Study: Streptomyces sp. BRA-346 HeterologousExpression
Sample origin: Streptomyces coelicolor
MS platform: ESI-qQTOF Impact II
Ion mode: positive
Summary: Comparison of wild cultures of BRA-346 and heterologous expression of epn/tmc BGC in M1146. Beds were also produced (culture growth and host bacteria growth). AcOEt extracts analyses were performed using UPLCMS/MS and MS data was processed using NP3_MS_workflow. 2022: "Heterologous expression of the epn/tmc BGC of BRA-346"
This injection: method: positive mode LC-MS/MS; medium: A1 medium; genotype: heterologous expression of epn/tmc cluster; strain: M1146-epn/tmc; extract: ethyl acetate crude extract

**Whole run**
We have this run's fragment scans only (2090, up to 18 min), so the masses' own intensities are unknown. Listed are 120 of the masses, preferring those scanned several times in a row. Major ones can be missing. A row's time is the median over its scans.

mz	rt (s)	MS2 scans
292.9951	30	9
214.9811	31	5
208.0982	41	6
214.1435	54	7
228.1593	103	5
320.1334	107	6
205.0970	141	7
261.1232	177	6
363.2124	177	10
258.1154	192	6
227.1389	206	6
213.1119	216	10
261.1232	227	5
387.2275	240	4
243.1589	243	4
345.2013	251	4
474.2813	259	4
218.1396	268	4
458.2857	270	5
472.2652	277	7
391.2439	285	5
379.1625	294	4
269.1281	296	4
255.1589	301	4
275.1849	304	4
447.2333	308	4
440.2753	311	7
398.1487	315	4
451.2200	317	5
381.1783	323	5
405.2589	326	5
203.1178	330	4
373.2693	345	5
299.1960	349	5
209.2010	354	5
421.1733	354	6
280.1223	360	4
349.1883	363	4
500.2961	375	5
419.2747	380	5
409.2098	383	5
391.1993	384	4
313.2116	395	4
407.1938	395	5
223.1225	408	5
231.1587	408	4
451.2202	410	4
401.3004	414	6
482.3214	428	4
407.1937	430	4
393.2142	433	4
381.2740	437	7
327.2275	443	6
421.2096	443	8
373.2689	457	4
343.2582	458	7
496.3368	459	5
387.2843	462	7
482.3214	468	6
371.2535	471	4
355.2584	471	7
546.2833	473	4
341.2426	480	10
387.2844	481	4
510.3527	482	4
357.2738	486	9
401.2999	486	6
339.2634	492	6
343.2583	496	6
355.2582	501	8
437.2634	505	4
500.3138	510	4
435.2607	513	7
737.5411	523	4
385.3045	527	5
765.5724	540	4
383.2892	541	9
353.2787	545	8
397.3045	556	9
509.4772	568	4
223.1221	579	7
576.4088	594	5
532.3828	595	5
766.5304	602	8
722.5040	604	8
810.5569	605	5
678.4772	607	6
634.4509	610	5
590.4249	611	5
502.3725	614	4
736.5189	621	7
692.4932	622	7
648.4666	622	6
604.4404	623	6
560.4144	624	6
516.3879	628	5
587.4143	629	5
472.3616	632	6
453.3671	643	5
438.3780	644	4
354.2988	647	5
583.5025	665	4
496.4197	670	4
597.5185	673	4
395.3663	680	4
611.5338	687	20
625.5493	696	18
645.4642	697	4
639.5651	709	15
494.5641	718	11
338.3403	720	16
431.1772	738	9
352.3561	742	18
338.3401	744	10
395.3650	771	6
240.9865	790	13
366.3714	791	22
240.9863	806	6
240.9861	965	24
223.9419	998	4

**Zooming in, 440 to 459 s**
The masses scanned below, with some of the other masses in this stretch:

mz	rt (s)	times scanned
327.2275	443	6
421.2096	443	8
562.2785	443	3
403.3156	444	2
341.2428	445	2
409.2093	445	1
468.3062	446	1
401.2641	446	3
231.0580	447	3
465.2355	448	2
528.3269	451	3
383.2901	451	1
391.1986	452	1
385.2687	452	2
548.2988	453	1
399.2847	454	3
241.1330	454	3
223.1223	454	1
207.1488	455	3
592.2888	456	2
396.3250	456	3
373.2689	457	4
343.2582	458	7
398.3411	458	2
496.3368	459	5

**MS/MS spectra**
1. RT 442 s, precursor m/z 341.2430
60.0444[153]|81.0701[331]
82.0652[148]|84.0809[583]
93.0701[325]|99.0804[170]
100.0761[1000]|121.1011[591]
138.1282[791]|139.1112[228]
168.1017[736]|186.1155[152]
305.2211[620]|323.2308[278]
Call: Likely formula C18H32N2O4 ([M+H]+, ion C18H33N2O4+). Confidence 0.75.
Peak formulas, by exact mass: 60.0444 = C2H6NO+; 81.0701 = C6H9+; 82.0652 = C5H8N+; 84.0809 = C5H10N+; 93.0701 = C7H9+; 99.0804 = C6H11O+; 100.0761 = C5H10NO+; 121.1011 = C9H13+; 138.1282 = C9H16N+; 139.1112 = C9H15O+; 168.1017 = C9H14NO2+; 305.2211 = C18H29N2O2+ (loss of 2 H2O); 323.2308 = C18H31N2O3+ (loss of H2O)

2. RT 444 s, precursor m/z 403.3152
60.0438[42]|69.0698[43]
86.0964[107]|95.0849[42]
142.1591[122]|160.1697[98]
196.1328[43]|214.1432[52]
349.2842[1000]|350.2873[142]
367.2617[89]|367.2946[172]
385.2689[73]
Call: Likely formula C21H42N2O5 ([M+H]+, ion C21H43N2O5+). Confidence 0.79.
Peak formulas, by exact mass: 60.0438 = C2H6NO+; 69.0698 = C5H9+; 86.0964 = C5H12N+; 95.0849 = C7H11+; 142.1591 = C9H20N+; 160.1697 = C9H22NO+; 196.1328 = C11H18NO2+; 214.1432 = C11H20NO3+; 349.2842 = C21H37N2O2+ (loss of 3 H2O); 367.2946 = C21H39N2O3+ (loss of 2 H2O)

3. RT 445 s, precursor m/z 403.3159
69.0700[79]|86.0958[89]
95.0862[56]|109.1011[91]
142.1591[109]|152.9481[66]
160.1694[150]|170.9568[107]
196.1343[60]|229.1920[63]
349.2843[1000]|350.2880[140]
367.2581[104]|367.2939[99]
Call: Likely formula C21H42N2O5 ([M+H]+, ion C21H43N2O5+). Confidence 0.79.
Peak formulas, by exact mass: 69.0700 = C5H9+; 86.0958 = C5H12N+; 95.0862 = C7H11+; 109.1011 = C8H13+; 142.1591 = C9H20N+; 160.1694 = C9H22NO+; 196.1343 = C11H18NO2+; 229.1920 = C12H25N2O2+; 349.2843 = C21H37N2O2+ (loss of 3 H2O); 367.2939 = C21H39N2O3+ (loss of 2 H2O)

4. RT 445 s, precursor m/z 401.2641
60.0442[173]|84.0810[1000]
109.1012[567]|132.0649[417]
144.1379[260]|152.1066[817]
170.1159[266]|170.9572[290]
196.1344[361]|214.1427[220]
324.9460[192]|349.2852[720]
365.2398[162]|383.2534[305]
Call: Likely formula C20H36N2O6 ([M+H]+, ion C20H37N2O6+). Confidence 0.90. Likely class: Carboxylic acids and derivatives. A better scan would help confirm this.
Peak formulas, by exact mass: 60.0442 = C2H6NO+; 84.0810 = C5H10N+; 109.1012 = C8H13+; 132.0649 = C5H10NO3+; 144.1379 = C8H18NO+; 152.1066 = C9H14NO+; 170.1159 = C9H16NO2+; 196.1344 = C11H18NO2+; 214.1427 = C11H20NO3+; 365.2398 = C20H33N2O4+ (loss of 2 H2O); 383.2534 = C20H35N2O5+ (loss of H2O)
Structure candidates for C20H36N2O6 [M+H]+, most likely first: 17% C=C(C)CC(NC(=O)C(CO)NC(=O)CCCCC(C)C)C(O)C1(CO)CO1 (in silico); 83% something else

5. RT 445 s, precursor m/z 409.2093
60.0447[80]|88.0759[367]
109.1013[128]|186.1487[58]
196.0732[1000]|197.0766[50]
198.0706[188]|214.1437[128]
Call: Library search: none. Formula: undetermined. Fragments with one fitting formula: 109.1013 C8H13+, 88.0759 C4H10NO+, 60.0447 C2H6NO+.

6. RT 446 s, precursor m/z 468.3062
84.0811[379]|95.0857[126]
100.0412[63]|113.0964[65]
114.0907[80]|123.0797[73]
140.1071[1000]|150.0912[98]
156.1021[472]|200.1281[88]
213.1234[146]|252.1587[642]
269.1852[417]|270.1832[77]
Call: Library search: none. Ranked ion formulas (unconfirmed): C22H47NO7P+, score 0.66; C24H42N3O6+, score 0.33. Assuming C22H47NO7P+: fragment formulas: 270.1832 C11H29NO4P+, 269.1852 C12H30O4P+, 252.1587 C14H22NO3+, 213.1234 C8H22O4P+, 200.1281 C10H18NO3+, 156.1021 C8H14NO2+, 150.0912 C9H12NO+, 140.1071 C8H14NO+, 123.0797 C8H11O+, 114.0907 C6H12NO+, 113.0964 C7H13O+, 95.0857 C7H11+, 84.0811 C5H10N+.

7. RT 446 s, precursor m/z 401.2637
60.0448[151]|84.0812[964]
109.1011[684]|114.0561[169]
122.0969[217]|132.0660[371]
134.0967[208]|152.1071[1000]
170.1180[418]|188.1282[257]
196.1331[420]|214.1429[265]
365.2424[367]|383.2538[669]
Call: Likely formula C20H36N2O6 ([M+H]+, ion C20H37N2O6+). Confidence 0.96. Likely class: Carboxylic acids and derivatives.
Peak formulas, by exact mass: 60.0448 = C2H6NO+; 84.0812 = C5H10N+; 109.1011 = C8H13+; 114.0561 = C5H8NO2+; 122.0969 = C8H12N+; 132.0660 = C5H10NO3+; 134.0967 = C9H12N+; 152.1071 = C9H14NO+; 170.1180 = C9H16NO2+; 188.1282 = C9H18NO3+; 196.1331 = C11H18NO2+; 214.1429 = C11H20NO3+; 365.2424 = C20H33N2O4+ (loss of 2 H2O); 383.2538 = C20H35N2O5+ (loss of H2O)
Structure candidates for C20H36N2O6 [M+H]+, most likely first: 19% C=C(C)CC(NC(=O)C(CO)NC(=O)CCCCC(C)C)C(O)C1(CO)CO1 (in silico); 81% something else

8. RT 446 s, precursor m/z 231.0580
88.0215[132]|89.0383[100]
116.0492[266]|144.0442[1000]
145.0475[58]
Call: Tentatively 3-(4,5-dihydro-1,3-thiazole-2-carbonyl)-1H-indole, O=C(C1=NCCS1)c1c[nH]c2ccccc12 (C12H10N2OS, [M+H]+). Confidence 0.56. Likely class: Indoles and derivatives.
Peak formulas, by exact mass: 88.0215 = C3H6NS+; 89.0383 = C7H5+; 116.0492 = C8H6N+; 144.0442 = C9H6NO+ (loss of C3H5NS)
Structure candidates for C12H10N2OS [M+H]+, most likely first: 56% 3-(4,5-dihydro-1,3-thiazole-2-carbonyl)-1H-indole, O=C(C1=NCCS1)c1c[nH]c2ccccc12; 44% something else

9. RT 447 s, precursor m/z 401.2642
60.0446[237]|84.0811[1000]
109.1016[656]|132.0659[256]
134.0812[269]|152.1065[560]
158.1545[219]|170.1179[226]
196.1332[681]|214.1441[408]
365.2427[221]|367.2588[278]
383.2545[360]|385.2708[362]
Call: Tentatively CC(C)CCCCC(=O)NC(CO)C(=O)NC(CC(C)C)C(=O)C1(CO)CO1 or a related isomer (C20H36N2O6, [M+H]+). Confidence 0.52.
Peak formulas, by exact mass: 60.0446 = C2H6NO+; 84.0811 = C5H10N+; 109.1016 = C8H13+; 132.0659 = C5H10NO3+; 134.0812 = C5H12NO3+; 152.1065 = C9H14NO+; 158.1545 = C9H20NO+; 170.1179 = C9H16NO2+; 196.1332 = C11H18NO2+; 214.1441 = C11H20NO3+; 365.2427 = C20H33N2O4+ (loss of 2 H2O); 383.2545 = C20H35N2O5+ (loss of H2O)

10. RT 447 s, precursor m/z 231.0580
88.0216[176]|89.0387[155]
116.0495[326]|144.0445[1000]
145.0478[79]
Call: Tentatively 3-(4,5-dihydro-1,3-thiazole-2-carbonyl)-1H-indole, O=C(C1=NCCS1)c1c[nH]c2ccccc12 (C12H10N2OS, [M+H]+). Confidence 0.55. Likely class: Indoles and derivatives.
Peak formulas, by exact mass: 88.0216 = C3H6NS+; 89.0387 = C7H5+; 116.0495 = C8H6N+; 144.0445 = C9H6NO+ (loss of C3H5NS)
Structure candidates for C12H10N2OS [M+H]+, most likely first: 55% 3-(4,5-dihydro-1,3-thiazole-2-carbonyl)-1H-indole, O=C(C1=NCCS1)c1c[nH]c2ccccc12; 45% something else

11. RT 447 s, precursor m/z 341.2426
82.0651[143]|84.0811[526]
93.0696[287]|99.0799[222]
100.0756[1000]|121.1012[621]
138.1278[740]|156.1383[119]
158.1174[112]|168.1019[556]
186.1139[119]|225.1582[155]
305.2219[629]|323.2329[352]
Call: Likely formula C18H32N2O4 ([M+H]+, ion C18H33N2O4+). Confidence 0.74.
Peak formulas, by exact mass: 82.0651 = C5H8N+; 84.0811 = C5H10N+; 93.0696 = C7H9+; 99.0799 = C6H11O+; 100.0756 = C5H10NO+; 121.1012 = C9H13+; 138.1278 = C9H16N+; 156.1383 = C9H18NO+; 158.1174 = C8H16NO2+; 168.1019 = C9H14NO2+; 186.1139 = C9H16NO3+; 225.1582 = C12H21N2O2+; 305.2219 = C18H29N2O2+ (loss of 2 H2O); 323.2329 = C18H31N2O3+ (loss of H2O)

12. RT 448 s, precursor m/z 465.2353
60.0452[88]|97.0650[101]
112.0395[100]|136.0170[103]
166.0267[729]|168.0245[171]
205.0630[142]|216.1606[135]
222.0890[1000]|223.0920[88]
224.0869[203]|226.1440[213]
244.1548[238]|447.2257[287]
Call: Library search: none. Ranked ion formulas (unconfirmed): C22H33N4O7+, score 0.10. Neutral losses: H2O to 447.2257. Fragments with one fitting formula: 112.0395 C5H6NO2+, 60.0452 C2H6NO+.

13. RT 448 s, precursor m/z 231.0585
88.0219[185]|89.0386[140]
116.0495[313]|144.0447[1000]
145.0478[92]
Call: Tentatively 3-(4,5-dihydro-1,3-thiazole-2-carbonyl)-1H-indole, O=C(C1=NCCS1)c1c[nH]c2ccccc12 (C12H10N2OS, [M+H]+). Confidence 0.56. Likely class: Indoles and derivatives.
Peak formulas, by exact mass: 88.0219 = C3H6NS+; 89.0386 = C7H5+; 116.0495 = C8H6N+; 144.0447 = C9H6NO+ (loss of C3H5NS)
Structure candidates for C12H10N2OS [M+H]+, most likely first: 56% 3-(4,5-dihydro-1,3-thiazole-2-carbonyl)-1H-indole, O=C(C1=NCCS1)c1c[nH]c2ccccc12; 44% something else

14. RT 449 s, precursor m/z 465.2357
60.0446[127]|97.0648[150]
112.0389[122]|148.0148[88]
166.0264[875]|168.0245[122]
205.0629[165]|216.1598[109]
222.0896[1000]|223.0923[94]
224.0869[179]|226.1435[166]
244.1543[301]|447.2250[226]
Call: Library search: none. Formula: undetermined. Neutral losses: H2O to 447.2250. Fragments with one fitting formula: 60.0446 C2H6NO+.

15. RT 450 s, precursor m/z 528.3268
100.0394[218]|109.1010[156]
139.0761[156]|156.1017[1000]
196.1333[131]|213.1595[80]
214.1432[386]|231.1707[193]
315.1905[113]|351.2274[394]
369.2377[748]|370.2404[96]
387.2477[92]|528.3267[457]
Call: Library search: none. Ranked ion formulas (unconfirmed): C26H46N3O8+, score 0.23. Fragments with one fitting formula: 109.1010 C8H13+, 100.0394 C4H6NO2+.

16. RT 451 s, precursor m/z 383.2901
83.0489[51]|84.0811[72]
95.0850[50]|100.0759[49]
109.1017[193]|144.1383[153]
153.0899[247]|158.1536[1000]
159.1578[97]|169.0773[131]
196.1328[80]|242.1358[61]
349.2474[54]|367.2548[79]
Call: Ion formula probably C21H39N2O4+. Confidence 0.64.
Peak formulas, by exact mass: 83.0489 = C5H7O+; 84.0811 = C5H10N+; 95.0850 = C7H11+; 100.0759 = C5H10NO+; 109.1017 = C8H13+; 144.1383 = C8H18NO+; 153.0899 = C9H13O2+; 158.1536 = C9H20NO+; 169.0773 = C11H9N2+; 196.1328 = C11H18NO2+; 349.2474 = C20H33N2O3+

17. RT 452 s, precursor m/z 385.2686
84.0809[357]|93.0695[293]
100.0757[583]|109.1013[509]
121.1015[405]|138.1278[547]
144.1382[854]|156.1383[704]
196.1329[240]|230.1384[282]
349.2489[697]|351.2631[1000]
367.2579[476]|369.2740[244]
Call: Composition C20H37N2O5+; not identified further. Confidence 0.95.
Peak formulas, by exact mass: 84.0809 = C5H10N+; 93.0695 = C7H9+; 100.0757 = C5H10NO+; 109.1013 = C8H13+; 121.1015 = C9H13+; 138.1278 = C9H16N+; 144.1382 = C8H18NO+; 156.1383 = C9H18NO+; 196.1329 = C11H18NO2+; 230.1384 = C11H20NO4+; 349.2489 = C20H33N2O3+ (loss of 2 H2O); 367.2579 = C20H35N2O4+ (loss of H2O)

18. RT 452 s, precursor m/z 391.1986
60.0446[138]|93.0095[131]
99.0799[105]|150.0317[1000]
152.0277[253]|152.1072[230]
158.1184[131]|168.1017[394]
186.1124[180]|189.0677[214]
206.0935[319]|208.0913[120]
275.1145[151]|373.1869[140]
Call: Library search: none. Ranked ion formulas (unconfirmed): C16H31N4O5S+, score 0.09. Neutral losses: H2O to 373.1869. Fragments with one fitting formula: 158.1184 C8H16NO2+, 60.0446 C2H6NO+.

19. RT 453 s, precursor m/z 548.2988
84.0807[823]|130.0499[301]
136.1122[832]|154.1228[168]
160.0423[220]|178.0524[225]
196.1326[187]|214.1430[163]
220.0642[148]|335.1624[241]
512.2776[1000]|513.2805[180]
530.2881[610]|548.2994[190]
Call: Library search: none. Ranked ion formulas (unconfirmed): C26H47NO9P+, score 0.71. Top candidate: [M+H]+ of C26H46NO9P. Assuming C26H47NO9P+: peaks explained: 530.2881 C26H45NO8P+, 512.2776 C26H43NO7P+, 335.1624 C15H28O6P+, 214.1430 C11H20NO3+, 196.1326 C11H18NO2+, 154.1228 C9H16NO+, 136.1122 C9H14N+, 130.0499 C5H8NO3+, 84.0807 C5H10N+. Neutral losses: H2O to 530.2881, 2 H2O to 512.2776.

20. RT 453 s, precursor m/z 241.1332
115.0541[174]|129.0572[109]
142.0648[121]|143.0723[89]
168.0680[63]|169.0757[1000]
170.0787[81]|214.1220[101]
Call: Likely formula C15H16N2O ([M+H]+, ion C15H17N2O+). Confidence 0.97. Likely class: Indoles and derivatives.
Peak formulas, by exact mass: 115.0541 = C9H7+; 142.0648 = C10H8N+ (loss of C5H9NO); 169.0757 = C11H9N2+ (loss of C4H8O); 214.1220 = C14H16NO+ (loss of HCN)

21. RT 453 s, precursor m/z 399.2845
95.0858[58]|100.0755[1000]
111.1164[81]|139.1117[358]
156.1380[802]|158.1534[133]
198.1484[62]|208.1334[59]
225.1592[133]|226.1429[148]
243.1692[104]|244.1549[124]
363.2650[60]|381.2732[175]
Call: Composition C21H39N2O5+; not identified further. Confidence 0.97.
Peak formulas, by exact mass: 95.0858 = C7H11+; 100.0755 = C5H10NO+; 111.1164 = C8H15+; 139.1117 = C9H15O+; 156.1380 = C9H18NO+; 158.1534 = C9H20NO+; 198.1484 = C11H20NO2+; 208.1334 = C12H18NO2+; 225.1592 = C12H21N2O2+; 226.1429 = C12H20NO3+; 243.1692 = C12H23N2O3+; 244.1549 = C12H22NO4+; 363.2650 = C21H35N2O3+ (loss of 2 H2O); 381.2732 = C21H37N2O4+ (loss of H2O)

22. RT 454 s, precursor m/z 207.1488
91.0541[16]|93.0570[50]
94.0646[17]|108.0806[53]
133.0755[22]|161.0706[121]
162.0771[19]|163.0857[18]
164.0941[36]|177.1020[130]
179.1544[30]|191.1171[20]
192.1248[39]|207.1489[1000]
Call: Likely formula C12H18N2O ([M+H]+, ion C12H19N2O+). Confidence 0.94.
Peak formulas, by exact mass: 91.0541 = C7H7+; 94.0646 = C6H8N+; 108.0806 = C7H10N+ (loss of C5H9NO); 133.0755 = C8H9N2+ (loss of C4H10O); 163.0857 = C9H11N2O+ (loss of C3H8); 177.1020 = C10H13N2O+ (loss of C2H6); 179.1544 = C11H19N2+ (loss of CO); 191.1171 = C11H15N2O+ (loss of CH4); 207.1489 = C12H19N2O+ precursor

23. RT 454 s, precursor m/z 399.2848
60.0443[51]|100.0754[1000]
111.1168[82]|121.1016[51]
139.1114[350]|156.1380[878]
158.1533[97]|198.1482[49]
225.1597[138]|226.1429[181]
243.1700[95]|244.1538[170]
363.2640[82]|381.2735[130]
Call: Composition C21H39N2O5+; not identified further. Confidence 0.97.
Peak formulas, by exact mass: 60.0443 = C2H6NO+; 100.0754 = C5H10NO+; 111.1168 = C8H15+; 121.1016 = C9H13+; 139.1114 = C9H15O+; 156.1380 = C9H18NO+; 158.1533 = C9H20NO+; 198.1482 = C11H20NO2+; 225.1597 = C12H21N2O2+; 226.1429 = C12H20NO3+; 243.1700 = C12H23N2O3+; 244.1538 = C12H22NO4+; 363.2640 = C21H35N2O3+ (loss of 2 H2O); 381.2735 = C21H37N2O4+ (loss of H2O)

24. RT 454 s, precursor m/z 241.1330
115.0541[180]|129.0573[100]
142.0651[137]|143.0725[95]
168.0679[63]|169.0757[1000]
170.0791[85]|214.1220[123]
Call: Likely formula C15H16N2O ([M+H]+, ion C15H17N2O+). Confidence 0.97. Likely class: Indoles and derivatives.
Peak formulas, by exact mass: 115.0541 = C9H7+; 142.0651 = C10H8N+ (loss of C5H9NO); 169.0757 = C11H9N2+ (loss of C4H8O); 214.1220 = C14H16NO+ (loss of HCN)

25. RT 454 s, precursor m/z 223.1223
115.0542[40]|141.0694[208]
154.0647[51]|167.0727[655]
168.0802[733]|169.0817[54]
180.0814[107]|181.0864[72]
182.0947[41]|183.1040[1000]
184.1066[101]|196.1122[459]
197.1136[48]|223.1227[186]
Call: Likely formula C15H14N2 ([M+H]+, ion C15H15N2+). Confidence 0.97.
Peak formulas, by exact mass: 115.0542 = C9H7+; 141.0694 = C11H9+ (loss of C4H6N2); 154.0647 = C11H8N+ (loss of C4H7N); 168.0802 = C12H10N+ (loss of C3H5N); 180.0814 = C13H10N+ (loss of C2H5N); 182.0947 = C13H12N+ (loss of C2H3N); 196.1122 = C14H14N+ (loss of HCN); 223.1227 = C15H15N2+ precursor

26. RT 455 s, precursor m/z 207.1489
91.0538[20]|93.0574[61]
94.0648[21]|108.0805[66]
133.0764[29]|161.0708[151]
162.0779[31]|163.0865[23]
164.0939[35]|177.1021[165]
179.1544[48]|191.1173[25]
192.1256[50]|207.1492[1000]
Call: Likely formula C12H18N2O ([M+H]+, ion C12H19N2O+). Confidence 0.94.
Peak formulas, by exact mass: 91.0538 = C7H7+; 94.0648 = C6H8N+; 108.0805 = C7H10N+ (loss of C5H9NO); 133.0764 = C8H9N2+ (loss of C4H10O); 163.0865 = C9H11N2O+ (loss of C3H8); 177.1021 = C10H13N2O+ (loss of C2H6); 179.1544 = C11H19N2+ (loss of CO); 191.1173 = C11H15N2O+ (loss of CH4); 207.1492 = C12H19N2O+ precursor

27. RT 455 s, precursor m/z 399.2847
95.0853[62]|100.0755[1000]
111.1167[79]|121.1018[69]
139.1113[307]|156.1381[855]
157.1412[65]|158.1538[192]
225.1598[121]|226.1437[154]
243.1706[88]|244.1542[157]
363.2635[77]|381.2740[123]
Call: Composition C21H39N2O5+; not identified further. Confidence 0.97.
Peak formulas, by exact mass: 95.0853 = C7H11+; 100.0755 = C5H10NO+; 111.1167 = C8H15+; 121.1018 = C9H13+; 139.1113 = C9H15O+; 156.1381 = C9H18NO+; 158.1538 = C9H20NO+; 225.1598 = C12H21N2O2+; 226.1437 = C12H20NO3+; 243.1706 = C12H23N2O3+; 244.1542 = C12H22NO4+; 363.2635 = C21H35N2O3+ (loss of 2 H2O); 381.2740 = C21H37N2O4+ (loss of H2O)

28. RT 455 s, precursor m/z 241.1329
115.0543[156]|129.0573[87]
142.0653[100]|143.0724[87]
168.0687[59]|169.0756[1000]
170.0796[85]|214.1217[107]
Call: Likely formula C15H16N2O ([M+H]+, ion C15H17N2O+). Confidence 0.97.
Peak formulas, by exact mass: 115.0543 = C9H7+; 142.0653 = C10H8N+ (loss of C5H9NO); 169.0756 = C11H9N2+ (loss of C4H8O); 214.1217 = C14H16NO+ (loss of HCN)

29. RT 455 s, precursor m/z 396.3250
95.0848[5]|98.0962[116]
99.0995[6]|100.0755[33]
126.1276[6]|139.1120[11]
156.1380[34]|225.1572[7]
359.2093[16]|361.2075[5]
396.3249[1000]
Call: Composition C27H42NO+; not identified further. Confidence 0.94.
Peak formulas, by exact mass: 95.0848 = C7H11+; 98.0962 = C6H12N+; 100.0755 = C5H10NO+; 126.1276 = C8H16N+; 139.1120 = C9H15O+; 156.1380 = C9H18NO+; 396.3249 = C27H42NO+ precursor
Structure candidates for C27H41NO [M+H]+, most likely first: 9% CC1CCC(C(C)C2(C)CCC3C2=CCC2C3CC=C3C=C(O)CCC32C)NC1; 5% CC1CCC2C(C)C3CCC4C(=C3CN2C1)CC1C4CC=C2CC(O)CCC21C (in silico); 86% something else

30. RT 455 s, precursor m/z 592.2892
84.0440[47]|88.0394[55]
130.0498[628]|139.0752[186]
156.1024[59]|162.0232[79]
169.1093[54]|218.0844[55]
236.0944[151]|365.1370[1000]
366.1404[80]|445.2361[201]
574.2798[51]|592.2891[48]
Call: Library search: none. Ranked ion formulas (unconfirmed): C27H47NO11P+, score 0.36. Fragments with one fitting formula: 130.0498 C5H8NO3+, 88.0394 C3H6NO2+.

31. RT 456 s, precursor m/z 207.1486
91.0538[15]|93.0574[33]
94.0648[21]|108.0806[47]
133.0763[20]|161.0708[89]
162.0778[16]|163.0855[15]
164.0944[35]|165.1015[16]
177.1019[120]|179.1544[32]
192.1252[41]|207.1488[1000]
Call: Likely formula C12H18N2O ([M+H]+, ion C12H19N2O+). Confidence 0.94.
Peak formulas, by exact mass: 91.0538 = C7H7+; 94.0648 = C6H8N+; 108.0806 = C7H10N+ (loss of C5H9NO); 133.0763 = C8H9N2+ (loss of C4H10O); 163.0855 = C9H11N2O+ (loss of C3H8); 165.1015 = C9H13N2O+ (loss of C3H6); 177.1019 = C10H13N2O+ (loss of C2H6); 179.1544 = C11H19N2+ (loss of CO); 207.1488 = C12H19N2O+ precursor

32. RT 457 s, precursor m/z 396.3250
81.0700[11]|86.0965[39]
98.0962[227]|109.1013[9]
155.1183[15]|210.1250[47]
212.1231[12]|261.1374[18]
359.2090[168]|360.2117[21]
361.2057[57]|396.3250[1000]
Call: Composition C27H42NO+; not identified further. A better scan would help confirm this.

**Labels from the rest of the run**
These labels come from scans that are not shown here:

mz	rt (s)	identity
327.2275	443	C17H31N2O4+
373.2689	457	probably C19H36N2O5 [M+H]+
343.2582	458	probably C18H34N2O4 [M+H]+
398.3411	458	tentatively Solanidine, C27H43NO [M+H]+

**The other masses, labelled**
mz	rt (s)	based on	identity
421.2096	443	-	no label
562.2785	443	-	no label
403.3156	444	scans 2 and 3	probably C21H42N2O5 [M+H]+
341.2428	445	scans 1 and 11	probably C18H32N2O4 [M+H]+
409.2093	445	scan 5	no label
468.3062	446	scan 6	no label
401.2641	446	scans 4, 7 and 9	tentatively CC(C)CCCCC(=O)NC(CO)C(=O)NC(CC(C)C)C(=O)C1(CO)CO1 or an isomer, C20H36N2O6 [M+H]+
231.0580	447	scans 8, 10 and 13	tentatively 3-(4,5-dihydro-1,3-thiazole-2-carbonyl)-1H-indole, C12H10N2OS [M+H]+
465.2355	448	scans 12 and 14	no label
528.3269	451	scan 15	no label
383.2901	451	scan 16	tentatively C21H39N2O4+
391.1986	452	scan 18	no label
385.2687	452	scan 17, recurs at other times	C20H37N2O5+ (perhaps background, or a peak's tail)
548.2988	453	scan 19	no label
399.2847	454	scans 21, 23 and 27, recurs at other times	C21H39N2O5+ (perhaps background, or a peak's tail)
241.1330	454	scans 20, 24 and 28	probably C15H16N2O [M+H]+
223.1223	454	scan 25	probably C15H14N2 [M+H]+
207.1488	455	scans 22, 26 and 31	probably C12H18N2O [M+H]+
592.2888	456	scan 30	no label
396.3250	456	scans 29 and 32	C27H42NO+
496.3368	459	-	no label